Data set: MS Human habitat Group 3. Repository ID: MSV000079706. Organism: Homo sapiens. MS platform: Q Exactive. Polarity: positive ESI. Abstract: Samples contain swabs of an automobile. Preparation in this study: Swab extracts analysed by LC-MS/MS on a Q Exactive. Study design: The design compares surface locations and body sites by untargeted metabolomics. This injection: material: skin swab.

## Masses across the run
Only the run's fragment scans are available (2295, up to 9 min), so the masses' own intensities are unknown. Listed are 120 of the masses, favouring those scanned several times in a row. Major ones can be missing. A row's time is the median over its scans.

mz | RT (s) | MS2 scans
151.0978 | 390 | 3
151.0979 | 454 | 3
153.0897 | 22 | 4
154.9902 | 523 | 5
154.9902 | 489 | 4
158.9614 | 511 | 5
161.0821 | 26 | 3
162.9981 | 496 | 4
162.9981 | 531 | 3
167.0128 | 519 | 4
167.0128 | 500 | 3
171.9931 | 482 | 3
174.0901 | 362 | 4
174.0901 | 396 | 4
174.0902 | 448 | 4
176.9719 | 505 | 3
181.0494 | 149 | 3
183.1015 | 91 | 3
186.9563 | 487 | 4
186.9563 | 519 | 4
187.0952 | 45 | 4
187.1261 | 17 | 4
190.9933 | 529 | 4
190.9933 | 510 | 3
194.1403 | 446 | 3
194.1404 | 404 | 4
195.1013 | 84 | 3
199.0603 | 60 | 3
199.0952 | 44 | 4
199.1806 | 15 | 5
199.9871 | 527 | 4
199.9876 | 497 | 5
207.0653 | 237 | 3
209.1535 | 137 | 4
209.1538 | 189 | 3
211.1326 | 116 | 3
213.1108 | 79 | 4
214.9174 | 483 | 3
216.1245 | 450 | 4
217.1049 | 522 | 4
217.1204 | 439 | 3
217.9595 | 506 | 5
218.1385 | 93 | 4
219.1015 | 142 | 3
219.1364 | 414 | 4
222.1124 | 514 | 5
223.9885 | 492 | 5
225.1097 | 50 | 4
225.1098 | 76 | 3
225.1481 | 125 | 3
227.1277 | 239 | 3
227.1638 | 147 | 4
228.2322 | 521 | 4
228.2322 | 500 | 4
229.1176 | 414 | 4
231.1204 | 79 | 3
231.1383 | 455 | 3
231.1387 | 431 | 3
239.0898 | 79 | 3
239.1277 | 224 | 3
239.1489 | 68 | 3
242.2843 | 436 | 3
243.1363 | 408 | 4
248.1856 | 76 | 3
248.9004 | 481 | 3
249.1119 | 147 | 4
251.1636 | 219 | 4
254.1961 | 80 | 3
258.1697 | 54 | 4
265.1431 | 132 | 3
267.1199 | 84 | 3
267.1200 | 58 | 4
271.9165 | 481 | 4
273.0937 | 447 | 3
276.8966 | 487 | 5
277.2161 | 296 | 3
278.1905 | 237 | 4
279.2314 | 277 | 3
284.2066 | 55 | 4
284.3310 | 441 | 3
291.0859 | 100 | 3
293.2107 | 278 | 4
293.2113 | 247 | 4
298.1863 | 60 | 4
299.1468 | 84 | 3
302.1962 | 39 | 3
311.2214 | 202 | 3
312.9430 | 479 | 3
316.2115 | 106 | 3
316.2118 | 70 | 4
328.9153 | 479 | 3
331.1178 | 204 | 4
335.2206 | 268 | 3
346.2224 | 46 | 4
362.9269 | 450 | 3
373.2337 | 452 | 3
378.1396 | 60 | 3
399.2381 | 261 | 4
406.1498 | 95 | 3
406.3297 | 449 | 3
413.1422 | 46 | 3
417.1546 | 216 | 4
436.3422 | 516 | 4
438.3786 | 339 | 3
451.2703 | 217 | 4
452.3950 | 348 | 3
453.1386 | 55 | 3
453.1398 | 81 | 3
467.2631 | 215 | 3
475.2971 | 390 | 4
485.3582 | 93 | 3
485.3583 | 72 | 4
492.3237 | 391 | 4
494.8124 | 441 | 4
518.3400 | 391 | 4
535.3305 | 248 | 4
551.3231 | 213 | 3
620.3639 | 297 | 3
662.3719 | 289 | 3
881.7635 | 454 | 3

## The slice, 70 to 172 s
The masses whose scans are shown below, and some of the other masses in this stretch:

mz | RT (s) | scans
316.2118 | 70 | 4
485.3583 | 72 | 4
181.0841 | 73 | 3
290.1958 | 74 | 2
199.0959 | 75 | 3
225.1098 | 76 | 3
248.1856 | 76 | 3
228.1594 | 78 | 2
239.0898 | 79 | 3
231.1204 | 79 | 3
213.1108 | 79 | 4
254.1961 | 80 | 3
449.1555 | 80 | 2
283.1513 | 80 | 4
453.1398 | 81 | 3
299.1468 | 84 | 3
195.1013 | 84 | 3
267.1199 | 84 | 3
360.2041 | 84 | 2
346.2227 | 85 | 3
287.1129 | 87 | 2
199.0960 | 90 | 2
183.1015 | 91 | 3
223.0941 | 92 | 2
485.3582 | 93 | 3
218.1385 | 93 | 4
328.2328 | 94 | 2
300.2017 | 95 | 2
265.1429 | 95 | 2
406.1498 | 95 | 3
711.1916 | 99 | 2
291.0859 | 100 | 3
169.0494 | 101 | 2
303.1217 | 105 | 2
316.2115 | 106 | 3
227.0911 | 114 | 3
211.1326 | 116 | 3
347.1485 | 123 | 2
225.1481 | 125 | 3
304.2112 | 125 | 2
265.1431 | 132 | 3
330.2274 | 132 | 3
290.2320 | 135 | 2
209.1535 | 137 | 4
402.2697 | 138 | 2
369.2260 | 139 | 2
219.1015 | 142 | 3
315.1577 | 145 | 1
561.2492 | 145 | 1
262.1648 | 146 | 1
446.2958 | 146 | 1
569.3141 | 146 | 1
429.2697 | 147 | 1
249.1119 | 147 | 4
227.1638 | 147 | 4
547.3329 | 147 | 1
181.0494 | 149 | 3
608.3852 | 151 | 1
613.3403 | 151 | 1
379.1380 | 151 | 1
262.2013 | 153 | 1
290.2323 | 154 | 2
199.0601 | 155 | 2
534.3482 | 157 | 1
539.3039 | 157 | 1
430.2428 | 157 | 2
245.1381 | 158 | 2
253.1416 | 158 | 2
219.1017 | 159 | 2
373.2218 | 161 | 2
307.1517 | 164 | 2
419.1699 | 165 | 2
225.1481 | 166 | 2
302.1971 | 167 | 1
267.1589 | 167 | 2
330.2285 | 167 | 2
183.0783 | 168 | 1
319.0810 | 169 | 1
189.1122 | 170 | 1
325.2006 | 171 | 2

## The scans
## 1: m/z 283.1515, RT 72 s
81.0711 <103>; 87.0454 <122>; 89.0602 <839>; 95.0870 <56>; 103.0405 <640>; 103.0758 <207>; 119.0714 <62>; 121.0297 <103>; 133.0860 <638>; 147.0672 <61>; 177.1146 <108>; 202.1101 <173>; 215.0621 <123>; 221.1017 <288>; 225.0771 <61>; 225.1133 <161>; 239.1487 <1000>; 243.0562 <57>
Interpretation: Low-mass fragments fit 133.0860 C6H13O3+, 103.0758 C5H11O2+, 89.0602 C4H9O2+. Commonly read as 133.0860 (polyethylene glycol unit), 89.0602 (polyethylene glycol unit), though other structures fit.

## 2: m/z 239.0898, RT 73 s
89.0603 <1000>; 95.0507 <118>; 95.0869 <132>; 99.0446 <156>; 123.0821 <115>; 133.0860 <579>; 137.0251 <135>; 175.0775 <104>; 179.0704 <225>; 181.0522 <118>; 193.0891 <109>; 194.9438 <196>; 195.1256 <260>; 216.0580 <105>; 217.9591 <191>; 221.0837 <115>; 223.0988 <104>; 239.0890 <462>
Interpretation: Likely formula C10H16O5 ([M+Na]+, ion C10H16NaO5+). A better scan would help confirm this.
Fragment ions:
- 89.0603 C4H9O2+
- 99.0446 C5H7O2+
- 133.0860 C6H13O3+
- 179.0704 C10H11O3+
- 239.0890 precursor

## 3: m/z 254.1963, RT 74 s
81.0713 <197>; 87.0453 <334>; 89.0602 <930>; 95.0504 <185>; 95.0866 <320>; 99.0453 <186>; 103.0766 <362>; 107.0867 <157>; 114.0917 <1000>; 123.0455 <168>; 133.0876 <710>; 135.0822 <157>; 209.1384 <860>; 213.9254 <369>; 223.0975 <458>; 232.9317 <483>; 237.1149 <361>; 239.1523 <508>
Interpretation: Ion formula probably C11H28NO5+.

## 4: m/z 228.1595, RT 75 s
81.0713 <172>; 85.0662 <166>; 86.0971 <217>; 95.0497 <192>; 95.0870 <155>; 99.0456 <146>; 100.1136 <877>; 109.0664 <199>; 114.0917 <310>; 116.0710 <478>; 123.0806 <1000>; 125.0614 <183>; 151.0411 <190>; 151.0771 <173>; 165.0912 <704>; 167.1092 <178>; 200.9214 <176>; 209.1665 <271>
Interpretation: Composition C12H22NO3+; not identified further. A better scan would help confirm this.

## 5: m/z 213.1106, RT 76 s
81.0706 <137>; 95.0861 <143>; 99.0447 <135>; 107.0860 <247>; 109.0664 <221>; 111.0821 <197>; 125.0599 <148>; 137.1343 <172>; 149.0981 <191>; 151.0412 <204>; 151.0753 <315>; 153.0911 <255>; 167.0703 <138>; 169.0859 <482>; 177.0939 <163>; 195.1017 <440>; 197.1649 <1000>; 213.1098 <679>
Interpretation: Low-mass fragments fit 125.0599 C7H9O2+.

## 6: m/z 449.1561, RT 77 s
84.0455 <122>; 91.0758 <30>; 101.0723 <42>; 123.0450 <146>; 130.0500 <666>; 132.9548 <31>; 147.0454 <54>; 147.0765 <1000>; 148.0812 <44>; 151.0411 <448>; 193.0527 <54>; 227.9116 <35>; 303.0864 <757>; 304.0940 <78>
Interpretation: Likely formula C21H24N2O9 ([M+H]+, ion C21H25N2O9+).
Fragment ions:
- 123.0450 C7H7O2+
- 130.0500 C5H8NO3+
- 147.0765 C5H11N2O3+
- 303.0864 C16H15O6+
Candidates for C21H24N2O9 [M+H]+, with the chance of each:
- NC(=O)CCC(NCc1c(O)cc(O)c2c1OC(c1ccc(O)c(O)c1)C(O)C2)C(=O)O (in silico): 15%
- other: 85%

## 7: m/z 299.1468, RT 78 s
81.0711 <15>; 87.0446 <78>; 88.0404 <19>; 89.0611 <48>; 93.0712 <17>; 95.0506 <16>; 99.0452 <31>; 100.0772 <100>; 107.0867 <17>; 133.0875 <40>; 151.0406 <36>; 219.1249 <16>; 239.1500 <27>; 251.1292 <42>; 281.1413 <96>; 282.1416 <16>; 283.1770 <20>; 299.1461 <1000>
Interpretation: Ion formula probably C13H24NaO6+. A better scan would help confirm this.

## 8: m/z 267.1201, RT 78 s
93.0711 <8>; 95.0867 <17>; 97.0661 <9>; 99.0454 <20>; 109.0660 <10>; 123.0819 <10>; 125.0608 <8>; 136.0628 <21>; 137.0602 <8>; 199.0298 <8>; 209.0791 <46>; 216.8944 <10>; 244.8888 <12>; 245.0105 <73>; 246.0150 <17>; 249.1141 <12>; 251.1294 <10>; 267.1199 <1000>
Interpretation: Ion formula probably C12H20NaO5+. A better scan would help confirm this.

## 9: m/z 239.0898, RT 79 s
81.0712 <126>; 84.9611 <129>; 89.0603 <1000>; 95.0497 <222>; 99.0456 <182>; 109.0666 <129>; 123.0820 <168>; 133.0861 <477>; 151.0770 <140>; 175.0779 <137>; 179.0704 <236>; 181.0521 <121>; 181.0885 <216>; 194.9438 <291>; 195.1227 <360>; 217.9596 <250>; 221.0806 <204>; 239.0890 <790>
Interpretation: Composition C10H16NaO5+; not identified further. A better scan would help confirm this.

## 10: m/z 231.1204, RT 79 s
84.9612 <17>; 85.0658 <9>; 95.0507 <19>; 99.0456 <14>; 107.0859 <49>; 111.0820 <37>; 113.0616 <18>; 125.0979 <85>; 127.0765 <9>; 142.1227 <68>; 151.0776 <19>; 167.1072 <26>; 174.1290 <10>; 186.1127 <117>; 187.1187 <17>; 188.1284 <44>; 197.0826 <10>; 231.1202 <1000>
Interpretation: Composition C9H20NaO5+; not identified further. Another ion of the same compound would help confirm this.

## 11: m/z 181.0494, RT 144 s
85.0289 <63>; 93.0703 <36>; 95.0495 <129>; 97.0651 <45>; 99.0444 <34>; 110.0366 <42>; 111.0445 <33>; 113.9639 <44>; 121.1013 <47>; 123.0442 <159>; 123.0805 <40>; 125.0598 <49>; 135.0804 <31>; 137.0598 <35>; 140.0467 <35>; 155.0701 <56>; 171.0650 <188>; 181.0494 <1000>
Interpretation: Composition C9H9O4+; not identified further. Possibly formed in the source.
Fragment ions:
- 85.0289 C4H5O2+ (C5H4O2 lost)
- 93.0703 C7H9+ (C2O4 lost)
- 95.0495 C6H7O+ (C3H2O3 lost)
- 97.0651 C6H9O+ (C3O3 lost)
- 99.0444 C5H7O2+ (C4H2O2 lost)
- 110.0366 C6H6O2+•
- 111.0445 C6H7O2+ (C3H2O2 lost)
- 123.0442 C7H7O2+ (C2H2O2 lost)
- 125.0598 C7H9O2+ (C2O2 lost)
- 137.0598 C8H9O2+ (CO2 lost)
- 140.0467 C7H8O3+•
- 181.0494 precursor

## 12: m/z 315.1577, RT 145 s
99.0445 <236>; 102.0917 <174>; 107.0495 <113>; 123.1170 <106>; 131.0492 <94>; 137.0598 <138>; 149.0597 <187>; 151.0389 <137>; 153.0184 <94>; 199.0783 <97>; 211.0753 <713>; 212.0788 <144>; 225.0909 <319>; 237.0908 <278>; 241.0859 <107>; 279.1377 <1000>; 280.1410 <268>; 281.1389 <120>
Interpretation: Tentatively Oc1ccc2cc1Oc1ccc(cc1)CCC(O)CC(O)CC2 or a related isomer (C19H22O4, [M+H]+).
Fragment ions:
- 99.0445 C5H7O2+
- 107.0495 C7H7O+
- 123.1170 C9H15+
- 131.0492 C9H7O+
- 137.0598 C8H9O2+
- 149.0597 C9H9O2+
- 151.0389 C8H7O3+
- 153.0184 C7H5O4+
- 211.0753 C14H11O2+
- 225.0909 C15H13O2+ (C4H10O2 lost)
- 237.0908 C16H13O2+
- 241.0859 C15H13O3+ (C4H10O lost)
- 279.1377 C19H19O2+ (2 H2O lost)
Candidates for C19H22O4 [M+H]+, with the chance of each:
- Oc1ccc2cc1Oc1ccc(cc1)CCC(O)CC(O)CC2: 32%
- Oc1ccc2cc1Oc1ccc(cc1)CCCCC(O)C(O)C2 (in silico): 4%
- Oc1ccc2cc1Oc1ccc(cc1)C(O)CCCC(O)CC2: 4%
- Oc1ccc2cc1Oc1ccc(cc1)C(O)CC(O)CCCC2: 3%
- other: 57%

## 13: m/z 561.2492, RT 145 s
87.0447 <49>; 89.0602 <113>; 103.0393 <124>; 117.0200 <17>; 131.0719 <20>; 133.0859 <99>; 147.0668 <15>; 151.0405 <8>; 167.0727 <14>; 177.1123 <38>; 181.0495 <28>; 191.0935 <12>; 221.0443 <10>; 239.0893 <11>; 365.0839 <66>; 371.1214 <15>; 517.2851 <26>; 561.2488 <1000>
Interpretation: Low-mass fragments fit 147.0668 C7H7N4+, 133.0859 C6H13O3+, 103.0393 C4H7O3+, 89.0602 C4H9O2+, 87.0447 C4H7O2+. Commonly read as 133.0859 (polyethylene glycol unit), 89.0602 (polyethylene glycol unit), though other structures fit.

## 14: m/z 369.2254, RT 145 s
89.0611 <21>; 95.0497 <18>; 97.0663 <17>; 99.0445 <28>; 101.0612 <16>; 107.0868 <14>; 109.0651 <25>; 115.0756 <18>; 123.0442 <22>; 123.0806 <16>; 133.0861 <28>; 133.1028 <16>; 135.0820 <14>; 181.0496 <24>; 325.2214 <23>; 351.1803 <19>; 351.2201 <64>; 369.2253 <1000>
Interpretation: Low-mass fragments fit 133.0861 C6H13O3+, 123.0442 C7H7O2+, 115.0756 C6H11O2+, 109.0651 C7H9O+, 99.0445 C5H7O2+, 95.0497 C6H7O+. Commonly read as 133.0861 (polyethylene glycol unit), though other structures fit.

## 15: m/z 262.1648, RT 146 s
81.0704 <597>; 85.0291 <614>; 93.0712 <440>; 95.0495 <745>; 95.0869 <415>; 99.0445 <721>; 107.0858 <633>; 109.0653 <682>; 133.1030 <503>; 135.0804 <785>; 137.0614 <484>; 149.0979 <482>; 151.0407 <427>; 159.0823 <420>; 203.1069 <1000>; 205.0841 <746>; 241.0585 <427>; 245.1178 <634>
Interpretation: Ion formula probably C12H24NO5+.

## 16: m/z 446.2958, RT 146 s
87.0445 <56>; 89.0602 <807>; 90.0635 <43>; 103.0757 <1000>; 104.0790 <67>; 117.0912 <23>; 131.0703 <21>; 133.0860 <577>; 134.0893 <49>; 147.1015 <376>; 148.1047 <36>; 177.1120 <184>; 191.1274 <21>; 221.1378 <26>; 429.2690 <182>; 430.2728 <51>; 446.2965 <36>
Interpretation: Likely nonaethylene glycol monomethyl ether, COCCOCCOCCOCCOCCOCCOCCOCCOCCO (C19H40O10, [M+NH4]+). Class: Organooxygen compounds.
Fragment ions:
- 87.0445 C4H7O2+
- 89.0602 C4H9O2+
- 103.0757 C5H11O2+ (*CCOCCOC)
- 133.0860 C6H13O3+
- 147.1015 C7H15O3+ (*CCOCCOCCOC)
- 177.1120 C8H17O4+
- 429.2690 C19H41O10+ (NH3 lost)
- 446.2965 precursor
Candidates for C19H40O10 [M+NH4]+, with the chance of each:
- nonaethylene glycol monomethyl ether, COCCOCCOCCOCCOCCOCCOCCOCCOCCO: 73%
- other: 27%

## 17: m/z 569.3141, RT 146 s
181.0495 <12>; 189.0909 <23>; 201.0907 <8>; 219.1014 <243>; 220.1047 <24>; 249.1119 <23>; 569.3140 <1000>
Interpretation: Likely dodecaethylene glycol, OCCOCCOCCOCCOCCOCCOCCOCCOCCOCCOCCOCCO (C24H50O13, [M+Na]+). Class: Organooxygen compounds. Another ion of the same compound would help confirm this.
Fragment ions:
- 181.0495 C9H9O4+
- 189.0909 C12H13O2+
- 219.1014 C13H15O3+
- 249.1119 C14H17O4+
- 569.3140 precursor

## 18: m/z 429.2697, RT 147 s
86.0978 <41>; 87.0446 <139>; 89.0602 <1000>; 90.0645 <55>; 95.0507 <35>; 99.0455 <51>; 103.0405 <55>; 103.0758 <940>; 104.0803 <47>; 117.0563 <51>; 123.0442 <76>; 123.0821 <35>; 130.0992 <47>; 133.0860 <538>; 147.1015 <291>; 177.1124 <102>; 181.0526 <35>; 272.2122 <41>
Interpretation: Comes out with scan 16, and the two masses fit one molecule, C19H40O10, as [M+NH4]+ there and [M+H]+ here. Likely nonaethylene glycol monomethyl ether, COCCOCCOCCOCCOCCOCCOCCOCCOCCO (C19H40O10, [M+H]+). Class: Organooxygen compounds.
Fragment ions:
- 87.0446 C4H7O2+
- 89.0602 C4H9O2+
- 103.0758 C5H11O2+ (*CCOCCOC)
- 123.0442 C7H7O2+
- 133.0860 C6H13O3+
- 147.1015 C7H15O3+ (*CCOCCOCCOC)
- 177.1124 C8H17O4+
Candidates for C19H40O10 [M+H]+, with the chance of each:
- nonaethylene glycol monomethyl ether, COCCOCCOCCOCCOCCOCCOCCOCCOCCO: 75%
- other: 25%

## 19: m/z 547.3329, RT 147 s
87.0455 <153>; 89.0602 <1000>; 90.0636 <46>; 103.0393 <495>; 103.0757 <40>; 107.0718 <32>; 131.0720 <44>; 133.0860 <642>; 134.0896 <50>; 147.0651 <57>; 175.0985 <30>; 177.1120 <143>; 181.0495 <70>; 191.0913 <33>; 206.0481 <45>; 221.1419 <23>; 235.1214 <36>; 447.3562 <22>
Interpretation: Elutes with scan 17, and together they fit one molecule, C24H50O13, as [M+Na]+ there and [M+H]+ here. Likely dodecaethylene glycol, OCCOCCOCCOCCOCCOCCOCCOCCOCCOCCOCCOCCO (C24H50O13, [M+H]+). Class: Organooxygen compounds.
Fragment ions:
- 89.0602 C4H9O2+ (*CCOCCO)
- 103.0393 C4H7O3+
- 133.0860 C6H13O3+ (*CCOCCOCCO)
- 147.0651 C6H11O4+
- 177.1120 C8H17O4+ (*CCOCCOCCOCCO)
- 181.0495 C9H9O4+
Candidates for C24H50O13 [M+H]+, with the chance of each:
- dodecaethylene glycol, OCCOCCOCCOCCOCCOCCOCCOCCOCCOCCOCCOCCO: 81%
- other: 19%

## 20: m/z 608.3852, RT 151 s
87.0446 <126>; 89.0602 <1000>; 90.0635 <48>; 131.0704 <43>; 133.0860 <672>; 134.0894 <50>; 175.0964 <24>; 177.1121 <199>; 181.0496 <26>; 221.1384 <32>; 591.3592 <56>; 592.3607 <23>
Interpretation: C26H54O14, seen as [M+NH4]+. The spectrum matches HO-PEG13-OH, OCCOCCOCCOCCOCCOCCOCCOCCOCCOCCOCCOCCOCCO (MSI level 2).
Fragment ions:
- 87.0446 C4H7O2+
- 89.0602 C4H9O2+ (*CCOCCO)
- 133.0860 C6H13O3+ (*CCOCCOCCO)
- 177.1121 C8H17O4+ (*CCOCCOCCOCCO)
- 221.1384 C10H21O5+ (*CCOCCOCCOCCOCCO)

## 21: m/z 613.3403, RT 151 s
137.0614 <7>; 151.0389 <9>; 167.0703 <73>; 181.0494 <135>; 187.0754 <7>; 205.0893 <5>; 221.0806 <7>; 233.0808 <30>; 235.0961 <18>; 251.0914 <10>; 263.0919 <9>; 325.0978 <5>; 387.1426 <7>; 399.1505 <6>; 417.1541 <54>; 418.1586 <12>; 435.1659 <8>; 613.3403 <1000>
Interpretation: Comes out with scan 20, and together they fit one molecule, C26H54O14, as [M+NH4]+ there and [M+Na]+ here. HO-PEG13-OH, OCCOCCOCCOCCOCCOCCOCCOCCOCCOCCOCCOCCOCCO; C26H54O14, [M+Na]+. No standard was run. Class: Organooxygen compounds. Another ion of the same compound would help confirm this.
Fragment ions:
- 151.0389 C8H7O3+
- 167.0703 C9H11O3+
- 181.0494 C9H9O4+
- 187.0754 C12H11O2+
- 221.0806 C12H13O4+
- 233.0808 C13H13O4+
- 235.0961 C13H15O4+
- 251.0914 C13H15O5+
- 263.0919 C14H15O5+
- 613.3403 precursor

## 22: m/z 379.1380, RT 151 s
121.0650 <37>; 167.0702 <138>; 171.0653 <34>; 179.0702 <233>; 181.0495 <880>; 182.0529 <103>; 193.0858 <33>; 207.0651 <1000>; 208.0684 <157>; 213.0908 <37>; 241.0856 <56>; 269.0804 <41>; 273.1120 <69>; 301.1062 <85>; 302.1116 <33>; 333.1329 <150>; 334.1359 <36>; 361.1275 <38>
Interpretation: Likely formula C19H22O8 ([M+H]+, ion C19H23O8+).
Fragment ions:
- 167.0702 C9H11O3+
- 179.0702 C10H11O3+
- 181.0495 C9H9O4+
- 207.0651 C11H11O4+
- 241.0856 C15H13O3+
- 269.0804 C16H13O4+
- 273.1120 C16H17O4+
- 301.1062 C17H17O5+ (C2H6O3 lost)
- 333.1329 C18H21O6+ (CH2O2 lost)
Candidates for C19H22O8 [M+H]+, with the chance of each:
- COc1cc(C(=O)C(CO)c2cc(OC)c(O)c(OC)c2)cc(OC)c1O: 18%
- COc1cc(C(=O)C(CO)Oc2c(OC)cccc2OC)cc(OC)c1O: 7%
- other: 75%

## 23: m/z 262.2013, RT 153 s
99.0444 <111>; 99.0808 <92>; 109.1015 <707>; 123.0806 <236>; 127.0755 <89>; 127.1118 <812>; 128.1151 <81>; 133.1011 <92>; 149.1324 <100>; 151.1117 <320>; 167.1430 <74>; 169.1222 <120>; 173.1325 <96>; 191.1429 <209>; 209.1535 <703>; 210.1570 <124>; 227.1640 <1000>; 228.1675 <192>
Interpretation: Likely formula C13H24O4 ([M+NH4]+, ion C13H28NO4+).
Fragment ions:
- 99.0444 C5H7O2+
- 99.0808 C6H11O+
- 109.1015 C8H13+
- 127.0755 C7H11O2+
- 127.1118 C8H15O+
- 133.1011 C10H13+
- 149.1324 C11H17+
- 151.1117 C10H15O+
- 167.1430 C11H19O+
- 169.1222 C10H17O2+
- 173.1325 C13H17+
- 191.1429 C13H19O+
- 209.1535 C13H21O2+ (2 H2O + NH3 lost)
- 227.1640 C13H23O3+ (H2O + NH3 lost)
Candidates for C13H24O4 [M+NH4]+, with the chance of each:
- CC(=O)CCC(O)C1(C)CCC(C(C)(C)O)O1: 11%
- other: 89%

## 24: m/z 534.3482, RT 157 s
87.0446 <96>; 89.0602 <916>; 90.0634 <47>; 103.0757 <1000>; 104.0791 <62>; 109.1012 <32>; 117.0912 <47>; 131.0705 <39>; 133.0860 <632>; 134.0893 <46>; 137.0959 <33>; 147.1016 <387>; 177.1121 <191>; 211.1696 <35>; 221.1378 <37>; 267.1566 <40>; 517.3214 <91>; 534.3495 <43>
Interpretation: Likely formula C23H48O12 ([M+NH4]+, ion C23H52NO12+). Class: Organooxygen compounds.
Fragment ions:
- 87.0446 C4H7O2+
- 89.0602 C4H9O2+
- 103.0757 C5H11O2+
- 117.0912 C6H13O2+
- 133.0860 C6H13O3+
- 147.1016 C7H15O3+
- 177.1121 C8H17O4+
- 517.3214 C23H49O12+ (NH3 lost)
- 534.3495 precursor
Candidates for C23H48O12 [M+NH4]+, with the chance of each:
- COCCOCCOCCOCCOCCOCCOCCOCCOCCOCCOCCO: 47%
- other: 53%

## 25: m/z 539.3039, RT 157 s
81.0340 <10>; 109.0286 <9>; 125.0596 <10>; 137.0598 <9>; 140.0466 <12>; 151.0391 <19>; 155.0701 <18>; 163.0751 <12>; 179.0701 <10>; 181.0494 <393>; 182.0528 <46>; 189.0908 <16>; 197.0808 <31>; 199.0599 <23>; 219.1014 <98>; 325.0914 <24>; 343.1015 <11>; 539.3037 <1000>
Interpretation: Appears at about the same time as scan 24, and together they fit one molecule, C23H48O12, as [M+NH4]+ there and [M+Na]+ here. Tentatively COCCOCCOCCOCCOCCOCCOCCOCCOCCOCCOCCO (C23H48O12, [M+Na]+). Class: Organooxygen compounds. Another ion of the same compound would help confirm this.
Fragment ions:
- 151.0391 C8H7O3+
- 155.0701 C8H11O3+
- 181.0494 C9H9O4+
- 189.0908 C12H13O2+
- 197.0808 C10H13O4+
- 199.0599 C9H11O5+
- 219.1014 C13H15O3+
- 539.3037 precursor

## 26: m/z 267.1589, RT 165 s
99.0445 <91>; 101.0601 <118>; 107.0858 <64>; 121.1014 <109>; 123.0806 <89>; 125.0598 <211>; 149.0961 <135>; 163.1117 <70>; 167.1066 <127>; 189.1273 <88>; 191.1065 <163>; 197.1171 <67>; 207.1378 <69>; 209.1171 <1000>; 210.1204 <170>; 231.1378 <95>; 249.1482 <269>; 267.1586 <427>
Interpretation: Composition C15H23O4+; not identified further.
Fragment ions:
- 99.0445 C5H7O2+
- 101.0601 C5H9O2+
- 107.0858 C8H11+
- 121.1014 C9H13+
- 125.0598 C7H9O2+
- 149.0961 C10H13O+
- 163.1117 C11H15O+
- 167.1066 C10H15O2+
- 189.1273 C13H17O+ (C2H6O3 lost)
- 191.1065 C12H15O2+ (C3H8O2 lost)
- 197.1171 C11H17O3+ (C4H6O lost)
- 207.1378 C13H19O2+ (C2H4O2 lost)
- 209.1171 C12H17O3+ (C3H6O lost)
- 231.1378 C15H19O2+ (2 H2O lost)
- 249.1482 C15H21O3+ (H2O lost)
- 267.1586 precursor

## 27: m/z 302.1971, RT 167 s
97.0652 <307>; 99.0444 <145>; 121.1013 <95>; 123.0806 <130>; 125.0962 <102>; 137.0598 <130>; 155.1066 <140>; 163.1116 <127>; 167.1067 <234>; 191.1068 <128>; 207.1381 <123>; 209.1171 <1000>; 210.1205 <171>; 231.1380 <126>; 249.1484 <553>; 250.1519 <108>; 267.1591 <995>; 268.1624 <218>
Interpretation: Likely formula C15H24O5 ([M+NH4]+, ion C15H28NO5+).
Fragment ions:
- 97.0652 C6H9O+
- 99.0444 C5H7O2+
- 121.1013 C9H13+
- 137.0598 C8H9O2+
- 155.1066 C9H15O2+
- 163.1116 C11H15O+
- 167.1067 C10H15O2+
- 191.1068 C12H15O2+
- 207.1381 C13H19O2+
- 209.1171 C12H17O3+
- 231.1380 C15H19O2+
- 249.1484 C15H21O3+ (2 H2O + NH3 lost)
- 267.1591 C15H23O4+ (H2O + NH3 lost)

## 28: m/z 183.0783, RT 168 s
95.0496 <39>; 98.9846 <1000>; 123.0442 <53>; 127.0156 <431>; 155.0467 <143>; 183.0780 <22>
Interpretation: Triethyl phosphate, CCOP(=O)(OCC)OCC; C6H15O4P, [M+H]+. No standard was run. Class: Organic phosphoric acids and derivatives.
Fragment ions:
- 98.9846 H4O4P+ (C6H12 lost)
- 127.0156 C2H8O4P+ (C4H8 lost)
- 155.0467 C4H12O4P+ (C2H4 lost)
- 183.0780 precursor
Candidates for C6H15O4P [M+H]+, with the chance of each:
- Triethyl phosphate, CCOP(=O)(OCC)OCC: 97%
- other: 3%

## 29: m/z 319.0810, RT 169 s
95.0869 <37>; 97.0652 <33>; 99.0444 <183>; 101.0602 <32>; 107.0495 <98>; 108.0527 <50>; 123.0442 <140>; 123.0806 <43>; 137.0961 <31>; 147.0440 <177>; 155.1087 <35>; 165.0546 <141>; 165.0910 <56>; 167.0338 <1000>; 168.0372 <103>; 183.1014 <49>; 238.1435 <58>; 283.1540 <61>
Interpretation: Likely formula C16H14O7 ([M+H]+, ion C16H15O7+). Class: Flavonoids.
Fragment ions:
- 99.0444 C5H7O2+
- 107.0495 C7H7O+
- 123.0442 C7H7O2+
- 147.0440 C9H7O2+
- 165.0546 C9H9O3+
- 167.0338 C8H7O4+
Candidates for C16H14O7 [M+H]+, with the chance of each:
- O=Cc1c(O)cc(O)c2c1OC(c1ccc(O)c(O)c1)C(O)C2: 9%
- O=Cc1c(O)cc2c(c1O)CC(O)C(c1ccc(O)c(O)c1)O2: 8%
- other: 83%

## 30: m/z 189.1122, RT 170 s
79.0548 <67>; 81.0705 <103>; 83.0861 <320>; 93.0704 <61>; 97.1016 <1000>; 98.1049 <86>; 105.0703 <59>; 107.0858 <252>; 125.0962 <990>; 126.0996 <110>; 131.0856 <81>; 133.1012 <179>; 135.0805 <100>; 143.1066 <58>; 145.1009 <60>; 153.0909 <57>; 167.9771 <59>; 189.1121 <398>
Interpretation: Likely formula C9H16O4 ([M+H]+, ion C9H17O4+). Class: Fatty Acyls.
Fragment ions:
- 79.0548 C6H7+
- 81.0705 C6H9+
- 83.0861 C6H11+
- 93.0704 C7H9+
- 97.1016 C7H13+ (C2H4O4 lost)
- 105.0703 C8H9+
- 107.0858 C8H11+
- 143.1066 C8H15O2+ (CH2O2 lost)
- 153.0909 C9H13O2+ (2 H2O lost)
- 189.1121 precursor
Candidates for C9H16O4 [M+H]+, with the chance of each:
- Azelaic acid, O=C(O)CCCCCCCC(=O)O: 49%
- 3-ethylheptanedioic acid, CCC(CCCC(=O)O)CC(=O)O: 3%
- 3,4-dimethylheptanedioic acid, CC(CCC(=O)O)C(C)CC(=O)O: 3%
- other: 45%

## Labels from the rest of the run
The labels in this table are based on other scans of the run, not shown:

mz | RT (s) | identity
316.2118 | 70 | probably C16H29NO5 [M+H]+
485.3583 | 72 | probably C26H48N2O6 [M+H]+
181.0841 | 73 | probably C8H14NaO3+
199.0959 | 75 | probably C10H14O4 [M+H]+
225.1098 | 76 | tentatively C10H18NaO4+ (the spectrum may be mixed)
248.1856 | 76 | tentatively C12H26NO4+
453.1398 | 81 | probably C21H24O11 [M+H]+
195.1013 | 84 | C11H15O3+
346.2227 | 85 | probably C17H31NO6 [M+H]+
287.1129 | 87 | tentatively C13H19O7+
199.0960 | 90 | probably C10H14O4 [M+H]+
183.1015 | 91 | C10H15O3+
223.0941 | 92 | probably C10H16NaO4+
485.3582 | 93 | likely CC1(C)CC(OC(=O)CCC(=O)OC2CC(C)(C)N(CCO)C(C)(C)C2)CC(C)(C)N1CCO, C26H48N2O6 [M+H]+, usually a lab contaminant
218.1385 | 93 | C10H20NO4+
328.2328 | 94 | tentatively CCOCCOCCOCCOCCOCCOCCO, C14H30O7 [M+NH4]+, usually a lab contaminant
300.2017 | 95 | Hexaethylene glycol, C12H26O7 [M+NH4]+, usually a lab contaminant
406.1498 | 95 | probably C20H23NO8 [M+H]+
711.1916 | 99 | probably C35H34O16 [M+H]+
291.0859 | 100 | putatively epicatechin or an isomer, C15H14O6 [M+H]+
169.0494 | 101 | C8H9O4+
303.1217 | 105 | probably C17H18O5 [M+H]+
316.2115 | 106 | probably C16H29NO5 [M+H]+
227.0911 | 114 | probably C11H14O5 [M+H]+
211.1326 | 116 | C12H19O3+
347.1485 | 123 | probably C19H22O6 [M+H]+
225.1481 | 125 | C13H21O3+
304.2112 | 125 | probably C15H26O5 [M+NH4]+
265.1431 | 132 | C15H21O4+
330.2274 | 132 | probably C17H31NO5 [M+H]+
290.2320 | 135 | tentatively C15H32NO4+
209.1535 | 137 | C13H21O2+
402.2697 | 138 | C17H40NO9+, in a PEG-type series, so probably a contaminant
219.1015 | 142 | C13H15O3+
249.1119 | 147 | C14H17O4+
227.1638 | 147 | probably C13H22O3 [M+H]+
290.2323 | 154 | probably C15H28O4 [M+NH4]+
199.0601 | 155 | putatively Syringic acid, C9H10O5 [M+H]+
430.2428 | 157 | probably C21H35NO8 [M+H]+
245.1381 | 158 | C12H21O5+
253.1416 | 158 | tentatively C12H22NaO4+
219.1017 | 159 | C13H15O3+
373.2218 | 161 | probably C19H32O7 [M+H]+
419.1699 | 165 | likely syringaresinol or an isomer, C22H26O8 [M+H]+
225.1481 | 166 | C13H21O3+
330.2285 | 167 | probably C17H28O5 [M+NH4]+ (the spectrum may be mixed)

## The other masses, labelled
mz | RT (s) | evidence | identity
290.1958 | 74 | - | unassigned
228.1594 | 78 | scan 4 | probably C12H22NO3+
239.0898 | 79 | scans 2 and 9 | probably C10H16O5 [M+Na]+
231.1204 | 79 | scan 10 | probably C9H20NaO5+
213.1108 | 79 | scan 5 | unassigned
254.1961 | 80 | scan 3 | tentatively C11H28NO5+
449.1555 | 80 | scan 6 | probably C21H24N2O9 [M+H]+
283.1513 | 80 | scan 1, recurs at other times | unassigned (perhaps background, or a peak's tail)
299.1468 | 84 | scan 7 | tentatively C13H24NaO6+
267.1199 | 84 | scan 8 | tentatively C12H20NaO5+
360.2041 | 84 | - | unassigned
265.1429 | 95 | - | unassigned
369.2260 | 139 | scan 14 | unassigned
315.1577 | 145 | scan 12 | tentatively Oc1ccc2cc1Oc1ccc(cc1)CCC(O)CC(O)CC2 or an isomer, C19H22O4 [M+H]+
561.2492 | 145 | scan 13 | unassigned
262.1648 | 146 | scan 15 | tentatively C12H24NO5+
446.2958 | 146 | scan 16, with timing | probably [M+NH4]+ of the molecule that gives 429.2697 (likely nonaethylene glycol monomethyl ether), usually a lab contaminant
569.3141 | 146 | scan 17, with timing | probably [M+Na]+ of the molecule that gives 547.3329 (likely dodecaethylene glycol), usually a lab contaminant
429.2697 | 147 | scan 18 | likely nonaethylene glycol monomethyl ether, C19H40O10 [M+H]+, usually a lab contaminant
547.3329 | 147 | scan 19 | likely dodecaethylene glycol, C24H50O13 [M+H]+, usually a lab contaminant
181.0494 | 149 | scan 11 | C9H9O4+
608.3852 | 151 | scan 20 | putatively HO-PEG13-OH, C26H54O14 [M+NH4]+, usually a lab contaminant
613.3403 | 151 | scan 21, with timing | probably [M+Na]+ of the molecule that gives 608.3852 (putatively HO-PEG13-OH), usually a lab contaminant
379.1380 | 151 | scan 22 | probably C19H22O8 [M+H]+
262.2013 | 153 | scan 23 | probably C13H24O4 [M+NH4]+
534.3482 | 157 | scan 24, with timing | probably [M+NH4]+ of the molecule that gives 539.3039 (tentatively COCCOCCOCCOCCOCCOCCOCCOCCOCCOCCOCCO), usually a lab contaminant
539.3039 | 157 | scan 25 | tentatively COCCOCCOCCOCCOCCOCCOCCOCCOCCOCCOCCO, C23H48O12 [M+Na]+, usually a lab contaminant
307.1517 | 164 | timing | probably [M+Na]+ of the molecule that gives 302.1971 (C15H24O5)
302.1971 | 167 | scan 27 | probably C15H24O5 [M+NH4]+
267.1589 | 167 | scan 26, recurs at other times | C15H23O4+ (perhaps background, or a peak's tail)
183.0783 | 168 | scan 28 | Triethyl phosphate, C6H15O4P [M+H]+, usually a lab contaminant
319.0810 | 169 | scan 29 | probably C16H14O7 [M+H]+
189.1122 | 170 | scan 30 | probably C9H16O4 [M+H]+
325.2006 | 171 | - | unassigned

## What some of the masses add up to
- At 147 s, 2 masses probably come from one molecule, likely nonaethylene glycol monomethyl ether (C19H40O10), usually a lab contaminant: 429.2697 [M+H]+ and 446.2958 [M+NH4]+.
- At 147 s, 2 masses probably come from one molecule, likely dodecaethylene glycol (C24H50O13), usually a lab contaminant: 547.3329 [M+H]+ and 569.3141 [M+Na]+.
- At 151 s, 2 masses probably come from one molecule, putatively HO-PEG13-OH (C26H54O14), usually a lab contaminant: 608.3852 [M+NH4]+ and 613.3403 [M+Na]+.
- At 157 s, 2 masses probably come from one molecule, tentatively COCCOCCOCCOCCOCCOCCOCCOCCOCCOCCOCCO (C23H48O12), usually a lab contaminant: 539.3039 [M+Na]+ and 534.3482 [M+NH4]+.
- At 167 s, 2 masses probably come from one molecule, C15H24O5: 302.1971 [M+NH4]+ and 307.1517 [M+Na]+.